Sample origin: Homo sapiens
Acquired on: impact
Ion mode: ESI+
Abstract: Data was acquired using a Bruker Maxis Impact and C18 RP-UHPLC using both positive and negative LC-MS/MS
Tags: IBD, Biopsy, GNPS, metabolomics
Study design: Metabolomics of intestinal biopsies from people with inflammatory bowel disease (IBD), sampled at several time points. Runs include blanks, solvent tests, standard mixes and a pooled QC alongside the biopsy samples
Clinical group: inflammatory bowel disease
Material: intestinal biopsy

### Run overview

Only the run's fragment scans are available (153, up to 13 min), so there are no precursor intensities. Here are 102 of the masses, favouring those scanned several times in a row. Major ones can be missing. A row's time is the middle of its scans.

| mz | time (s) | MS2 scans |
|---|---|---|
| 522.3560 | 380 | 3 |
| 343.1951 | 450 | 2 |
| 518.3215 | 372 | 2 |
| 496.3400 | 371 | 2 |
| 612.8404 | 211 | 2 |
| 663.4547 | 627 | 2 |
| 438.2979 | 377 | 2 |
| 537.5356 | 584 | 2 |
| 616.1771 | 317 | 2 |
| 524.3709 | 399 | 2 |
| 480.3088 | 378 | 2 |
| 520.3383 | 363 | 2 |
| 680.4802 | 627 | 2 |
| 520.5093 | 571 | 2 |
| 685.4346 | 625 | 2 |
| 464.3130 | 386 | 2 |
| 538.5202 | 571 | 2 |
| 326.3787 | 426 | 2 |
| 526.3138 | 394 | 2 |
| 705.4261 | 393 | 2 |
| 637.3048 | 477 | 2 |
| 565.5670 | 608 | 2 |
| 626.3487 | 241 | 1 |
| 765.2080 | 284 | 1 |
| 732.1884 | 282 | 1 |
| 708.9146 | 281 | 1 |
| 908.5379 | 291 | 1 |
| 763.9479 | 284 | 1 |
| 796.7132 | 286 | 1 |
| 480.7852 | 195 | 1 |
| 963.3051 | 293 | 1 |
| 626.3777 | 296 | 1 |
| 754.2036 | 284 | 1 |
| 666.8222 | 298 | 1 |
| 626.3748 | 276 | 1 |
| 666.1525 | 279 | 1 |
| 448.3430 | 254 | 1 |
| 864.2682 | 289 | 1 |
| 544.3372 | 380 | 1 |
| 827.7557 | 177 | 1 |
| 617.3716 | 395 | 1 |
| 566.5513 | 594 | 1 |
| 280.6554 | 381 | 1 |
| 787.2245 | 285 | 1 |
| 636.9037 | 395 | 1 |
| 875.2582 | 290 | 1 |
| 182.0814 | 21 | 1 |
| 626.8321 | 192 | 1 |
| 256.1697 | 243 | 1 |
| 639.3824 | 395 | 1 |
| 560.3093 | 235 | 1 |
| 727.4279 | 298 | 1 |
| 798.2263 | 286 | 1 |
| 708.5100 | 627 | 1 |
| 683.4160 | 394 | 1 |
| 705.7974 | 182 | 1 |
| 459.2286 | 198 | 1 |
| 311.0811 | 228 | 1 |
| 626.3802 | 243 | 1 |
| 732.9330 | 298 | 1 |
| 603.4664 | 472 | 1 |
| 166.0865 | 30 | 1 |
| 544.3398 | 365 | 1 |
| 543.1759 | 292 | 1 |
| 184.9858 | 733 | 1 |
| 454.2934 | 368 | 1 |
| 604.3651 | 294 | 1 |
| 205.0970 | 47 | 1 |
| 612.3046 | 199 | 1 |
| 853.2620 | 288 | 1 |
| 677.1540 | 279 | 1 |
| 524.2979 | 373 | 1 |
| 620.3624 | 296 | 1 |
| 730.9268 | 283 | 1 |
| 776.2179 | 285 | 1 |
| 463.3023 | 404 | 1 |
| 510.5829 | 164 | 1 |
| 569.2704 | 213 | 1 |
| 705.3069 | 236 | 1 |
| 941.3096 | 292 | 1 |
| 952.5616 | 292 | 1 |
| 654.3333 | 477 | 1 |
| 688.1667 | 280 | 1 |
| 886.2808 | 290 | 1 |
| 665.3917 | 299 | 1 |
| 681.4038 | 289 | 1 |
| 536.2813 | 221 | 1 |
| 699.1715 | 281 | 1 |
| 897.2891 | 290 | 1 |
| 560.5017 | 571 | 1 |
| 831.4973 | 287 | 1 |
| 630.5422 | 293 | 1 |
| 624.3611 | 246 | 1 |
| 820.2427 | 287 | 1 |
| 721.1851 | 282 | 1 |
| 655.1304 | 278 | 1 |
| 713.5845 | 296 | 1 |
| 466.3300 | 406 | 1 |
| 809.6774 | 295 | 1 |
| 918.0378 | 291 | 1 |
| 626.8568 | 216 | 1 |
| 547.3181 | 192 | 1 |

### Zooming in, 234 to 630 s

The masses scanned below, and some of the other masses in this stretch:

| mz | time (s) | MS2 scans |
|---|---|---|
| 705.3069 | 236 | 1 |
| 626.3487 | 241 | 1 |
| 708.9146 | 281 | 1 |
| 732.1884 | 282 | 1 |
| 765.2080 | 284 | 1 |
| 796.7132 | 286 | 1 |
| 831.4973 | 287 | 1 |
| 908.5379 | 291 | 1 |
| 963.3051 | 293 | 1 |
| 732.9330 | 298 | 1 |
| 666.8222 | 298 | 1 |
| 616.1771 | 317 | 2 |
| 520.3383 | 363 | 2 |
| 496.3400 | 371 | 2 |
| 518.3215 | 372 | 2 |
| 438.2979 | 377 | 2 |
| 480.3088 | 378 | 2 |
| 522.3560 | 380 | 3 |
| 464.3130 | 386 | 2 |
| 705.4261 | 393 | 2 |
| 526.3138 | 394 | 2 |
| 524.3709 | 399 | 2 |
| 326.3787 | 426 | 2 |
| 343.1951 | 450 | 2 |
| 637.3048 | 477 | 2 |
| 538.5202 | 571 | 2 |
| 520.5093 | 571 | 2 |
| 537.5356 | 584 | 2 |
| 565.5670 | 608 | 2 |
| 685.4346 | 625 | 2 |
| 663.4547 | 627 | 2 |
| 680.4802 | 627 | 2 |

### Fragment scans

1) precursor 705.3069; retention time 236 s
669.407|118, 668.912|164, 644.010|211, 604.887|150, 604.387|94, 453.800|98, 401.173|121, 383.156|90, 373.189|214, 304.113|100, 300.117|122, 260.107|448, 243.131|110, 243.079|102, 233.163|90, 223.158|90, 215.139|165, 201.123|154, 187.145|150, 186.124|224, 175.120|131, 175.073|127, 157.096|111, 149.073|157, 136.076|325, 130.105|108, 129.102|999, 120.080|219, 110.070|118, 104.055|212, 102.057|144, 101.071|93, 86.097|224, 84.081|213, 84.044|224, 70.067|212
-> Small ions: 136.076 C8H10NO+, 129.102 C6H13N2O+, 101.071 C4H9N2O+, 86.097 C5H12N+, 84.081 C5H10N+, 84.044 C4H6NO+.

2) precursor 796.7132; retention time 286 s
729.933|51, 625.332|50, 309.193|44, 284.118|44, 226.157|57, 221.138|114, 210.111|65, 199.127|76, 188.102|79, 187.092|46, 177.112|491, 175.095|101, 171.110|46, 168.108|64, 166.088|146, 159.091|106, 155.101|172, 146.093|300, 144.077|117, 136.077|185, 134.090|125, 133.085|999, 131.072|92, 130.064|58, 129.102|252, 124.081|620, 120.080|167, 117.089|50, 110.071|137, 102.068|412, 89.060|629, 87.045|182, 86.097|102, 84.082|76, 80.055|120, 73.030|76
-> Small ions: 144.077 C5H10N3O2+, 136.077 C8H10NO+, 110.071 C5H8N3+, 89.060 C4H9O2+, 86.097 C5H12N+.

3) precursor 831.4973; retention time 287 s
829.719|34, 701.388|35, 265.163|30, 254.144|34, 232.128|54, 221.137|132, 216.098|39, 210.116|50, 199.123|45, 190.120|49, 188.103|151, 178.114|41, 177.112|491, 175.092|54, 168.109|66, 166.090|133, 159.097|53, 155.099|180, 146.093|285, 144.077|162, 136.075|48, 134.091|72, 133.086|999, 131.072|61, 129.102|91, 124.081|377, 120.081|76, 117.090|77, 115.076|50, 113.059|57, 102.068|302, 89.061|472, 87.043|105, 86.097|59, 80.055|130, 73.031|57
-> Small ions: 144.077 C5H10N3O2+, 129.102 C6H13N2O+, 120.081 C8H10N+, 89.061 C4H9O2+.

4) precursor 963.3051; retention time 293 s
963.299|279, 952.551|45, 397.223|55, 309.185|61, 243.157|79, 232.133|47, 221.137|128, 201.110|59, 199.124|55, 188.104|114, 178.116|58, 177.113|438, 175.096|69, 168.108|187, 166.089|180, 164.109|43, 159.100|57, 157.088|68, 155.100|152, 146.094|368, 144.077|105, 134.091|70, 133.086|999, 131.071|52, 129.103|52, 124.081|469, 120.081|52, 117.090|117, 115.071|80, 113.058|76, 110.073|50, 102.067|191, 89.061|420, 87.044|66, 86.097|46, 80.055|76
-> Small ions: 144.077 C5H10N3O2+, 131.071 C6H11O3+, 129.103 C6H13N2O+, 120.081 C8H10N+, 87.044 C4H7O2+.

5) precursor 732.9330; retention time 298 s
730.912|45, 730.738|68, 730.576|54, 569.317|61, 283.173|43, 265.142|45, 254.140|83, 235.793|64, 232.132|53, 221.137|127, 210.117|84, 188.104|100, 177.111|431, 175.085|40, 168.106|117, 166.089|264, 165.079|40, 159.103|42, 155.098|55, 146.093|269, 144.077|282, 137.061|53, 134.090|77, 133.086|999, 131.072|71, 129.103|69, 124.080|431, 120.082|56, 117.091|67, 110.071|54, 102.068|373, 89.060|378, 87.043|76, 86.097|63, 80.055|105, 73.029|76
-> Small ions: 129.103 C6H13N2O+, 110.071 C5H8N3+, 89.060 C4H9O2+, 73.029 C3H5O2+.

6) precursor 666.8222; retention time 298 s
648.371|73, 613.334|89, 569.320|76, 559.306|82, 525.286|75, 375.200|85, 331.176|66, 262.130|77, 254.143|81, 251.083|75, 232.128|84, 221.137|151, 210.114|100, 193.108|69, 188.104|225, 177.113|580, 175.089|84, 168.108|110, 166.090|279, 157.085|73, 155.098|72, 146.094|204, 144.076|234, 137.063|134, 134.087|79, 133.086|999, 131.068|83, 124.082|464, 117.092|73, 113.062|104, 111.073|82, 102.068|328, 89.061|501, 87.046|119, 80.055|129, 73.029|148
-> Small ions: 73.029 C3H5O2+.

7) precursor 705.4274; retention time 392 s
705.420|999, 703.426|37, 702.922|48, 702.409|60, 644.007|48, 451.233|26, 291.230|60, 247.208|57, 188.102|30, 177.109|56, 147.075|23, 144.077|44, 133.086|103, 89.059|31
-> Small ions: 144.077 C5H10N3O2+, 89.059 C4H9O2+.

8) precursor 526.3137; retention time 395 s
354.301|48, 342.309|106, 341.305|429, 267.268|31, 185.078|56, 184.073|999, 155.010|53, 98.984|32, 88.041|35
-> Tentatively the lipid LPS 18:0 (C24H48NO9P, [M+H]+).
Assigned peaks:
- m/z 155.010 C3H8O5P+
- m/z 184.073 C5H15NO4P+
- m/z 341.305 C21H41O3+
- m/z 354.301 C21H40NO3+

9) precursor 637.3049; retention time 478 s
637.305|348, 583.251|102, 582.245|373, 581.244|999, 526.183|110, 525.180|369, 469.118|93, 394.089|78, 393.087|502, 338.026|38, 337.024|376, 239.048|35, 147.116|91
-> Tentative composition C33H51O8P2+.
Assigned peaks:
- m/z 337.024 C11H15O8P2+
- m/z 393.087 C15H23O8P2+
- m/z 469.118 C21H27O8P2+
- m/z 525.180 C25H35O8P2+
- m/z 581.244 C29H43O8P2+ (C4H8 lost)
- m/z 637.305 C33H51O8P2+ (precursor)
Ranked candidates for C33H50O8P2 [M+H]+:
- CC(C)(C)c1ccc(OP2(=O)OCC3(CO2)COP(=O)(Oc2ccc(C(C)(C)C)cc2C(C)(C)C)OC3)c(C(C)(C)C)c1 (0.47)
- other (0.53)

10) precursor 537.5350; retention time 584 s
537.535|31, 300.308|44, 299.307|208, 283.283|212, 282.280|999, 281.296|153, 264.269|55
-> Tentatively N-[2-(hexadecanoylamino)ethyl]hexadecanamide, CCCCCCCCCCCCCCCC(=O)NCCNC(=O)CCCCCCCCCCCCCCC or a related isomer (C34H68N2O2, [M+H]+).
Assigned peaks:
- m/z 264.269 C18H34N+
- m/z 281.296 C18H37N2+
- m/z 282.280 C18H36NO+
- m/z 299.307 C18H39N2O+
- m/z 537.535 C34H69N2O2+ (precursor)

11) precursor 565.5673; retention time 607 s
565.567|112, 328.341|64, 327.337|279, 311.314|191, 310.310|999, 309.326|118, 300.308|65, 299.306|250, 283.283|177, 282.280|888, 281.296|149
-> [M+H]+ of C36H72N2O2; probably N-[2-(hexadecanoylamino)ethyl]octadecanamide, CCCCCCCCCCCCCCCCCC(=O)NCCNC(=O)CCCCCCCCCCCCCCC or a near isomer. Class: Fatty Acyls.
Assigned peaks:
- m/z 281.296 C18H37N2+
- m/z 282.280 C18H36NO+
- m/z 299.306 C18H39N2O+
- m/z 309.326 C20H41N2+
- m/z 310.310 C20H40NO+
- m/z 327.337 C20H43N2O+
- m/z 565.567 C36H73N2O2+ (precursor)

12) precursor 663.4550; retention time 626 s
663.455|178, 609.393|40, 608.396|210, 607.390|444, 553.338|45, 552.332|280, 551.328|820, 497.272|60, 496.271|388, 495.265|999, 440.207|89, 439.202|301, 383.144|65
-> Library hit: Tris(2,4-di-tert-butylphenyl)phosphate; C42H63O4P; [M+H]+; c1(OP(=O)(Oc2ccc(C(C)(C)C)cc2C(C)(C)C)Oc2ccc(C(C)(C)C)cc2C(C)(C)C)ccc(C(C)(C)C)cc1C(C)(C)C.
Assigned peaks:
- m/z 439.202 C26H32O4P+
- m/z 495.265 C30H40O4P+
- m/z 551.328 C34H48O4P+
- m/z 607.390 C38H56O4P+ (C4H8 lost)
- m/z 663.455 C42H64O4P+ (precursor)

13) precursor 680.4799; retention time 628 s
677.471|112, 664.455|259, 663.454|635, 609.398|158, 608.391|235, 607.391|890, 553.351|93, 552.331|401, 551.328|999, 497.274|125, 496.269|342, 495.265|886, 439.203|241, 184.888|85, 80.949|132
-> Appears at about the same time as scan 12, and together they fit one molecule, C42H63O4P, as [M+H]+ there and [M+NH4]+ here. Likely Tris(2,4-di-tert-butylphenyl)phosphate, CC(C)(C)c1ccc(OP(=O)(Oc2ccc(C(C)(C)C)cc2C(C)(C)C)Oc2ccc(C(C)(C)C)cc2C(C)(C)C)c(C(C)(C)C)c1 (C42H63O4P, [M+NH4]+). Class: Organic phosphoric acids and derivatives.
Assigned peaks:
- m/z 439.203 C26H32O4P+
- m/z 495.265 C30H40O4P+
- m/z 551.328 C34H48O4P+
- m/z 607.391 C38H56O4P+ (C4H11N lost)
- m/z 663.454 C42H64O4P+ (NH3 lost)
Ranked candidates for C42H63O4P [M+NH4]+:
- Tris(2,4-di-tert-butylphenyl)phosphate, CC(C)(C)c1ccc(OP(=O)(Oc2ccc(C(C)(C)C)cc2C(C)(C)C)Oc2ccc(C(C)(C)C)cc2C(C)(C)C)c(C(C)(C)C)c1 (0.80)
- other (0.20)

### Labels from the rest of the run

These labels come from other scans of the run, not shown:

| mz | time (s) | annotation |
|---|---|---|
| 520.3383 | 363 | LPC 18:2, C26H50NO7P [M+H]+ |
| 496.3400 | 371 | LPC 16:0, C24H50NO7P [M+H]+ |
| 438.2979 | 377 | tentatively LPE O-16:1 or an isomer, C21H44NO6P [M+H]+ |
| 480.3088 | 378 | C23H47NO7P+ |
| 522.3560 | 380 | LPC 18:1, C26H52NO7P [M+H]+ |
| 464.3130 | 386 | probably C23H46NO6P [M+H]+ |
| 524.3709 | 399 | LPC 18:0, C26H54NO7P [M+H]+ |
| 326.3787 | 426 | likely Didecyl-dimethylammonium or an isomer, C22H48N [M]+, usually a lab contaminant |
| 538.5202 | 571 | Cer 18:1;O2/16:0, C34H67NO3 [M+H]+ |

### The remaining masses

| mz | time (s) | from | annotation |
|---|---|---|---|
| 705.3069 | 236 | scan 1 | not assigned |
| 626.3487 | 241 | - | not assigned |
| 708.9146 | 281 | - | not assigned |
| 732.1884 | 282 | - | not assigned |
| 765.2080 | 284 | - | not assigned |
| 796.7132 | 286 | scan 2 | not assigned |
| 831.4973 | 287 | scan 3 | not assigned |
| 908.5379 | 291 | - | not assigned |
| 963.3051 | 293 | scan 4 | not assigned |
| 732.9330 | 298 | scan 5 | not assigned |
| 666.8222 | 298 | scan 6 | not assigned |
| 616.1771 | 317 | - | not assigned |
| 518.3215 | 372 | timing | probably [M+Na]+ of the molecule that gives 496.3400 (LPC 16:0) |
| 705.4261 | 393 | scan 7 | not assigned |
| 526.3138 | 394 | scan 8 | tentatively LPS 18:0, C24H48NO9P [M+H]+ |
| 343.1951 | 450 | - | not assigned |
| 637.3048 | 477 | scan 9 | tentatively C33H51O8P2+ |
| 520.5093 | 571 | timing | probably [M+H-H2O]+ of the molecule that gives 538.5202 (Cer 18:1;O2/16:0) |
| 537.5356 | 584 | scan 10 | tentatively N-[2-(hexadecanoylamino)ethyl]hexadecanamide or an isomer, C34H68N2O2 [M+H]+, usually a lab contaminant |
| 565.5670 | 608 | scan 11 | likely N-[2-(hexadecanoylamino)ethyl]octadecanamide or an isomer, C36H72N2O2 [M+H]+, usually a lab contaminant |
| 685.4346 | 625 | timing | probably [M+Na]+ of the molecule that gives 663.4547 (putatively Tris(2,4-di-tert-butylphenyl)phosphate), usually a lab contaminant |
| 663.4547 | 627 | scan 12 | putatively Tris(2,4-di-tert-butylphenyl)phosphate, C42H63O4P [M+H]+, usually a lab contaminant |
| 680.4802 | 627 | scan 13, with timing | probably [M+NH4]+ of the molecule that gives 663.4547 (putatively Tris(2,4-di-tert-butylphenyl)phosphate), usually a lab contaminant |

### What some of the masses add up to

- At 371 s, 2 masses probably come from one molecule, LPC 16:0 (C24H50NO7P): 496.3400 [M+H]+ and 518.3215 [M+Na]+.
- At 571 s, 2 masses probably come from one molecule, Cer 18:1;O2/16:0 (C34H67NO3): 538.5202 [M+H]+ and 520.5093 [M+H-H2O]+.
- At 627 s, 3 masses probably come from one molecule, putatively Tris(2,4-di-tert-butylphenyl)phosphate (C42H63O4P), usually a lab contaminant: 663.4547 [M+H]+, 685.4346 [M+Na]+ and 680.4802 [M+NH4]+.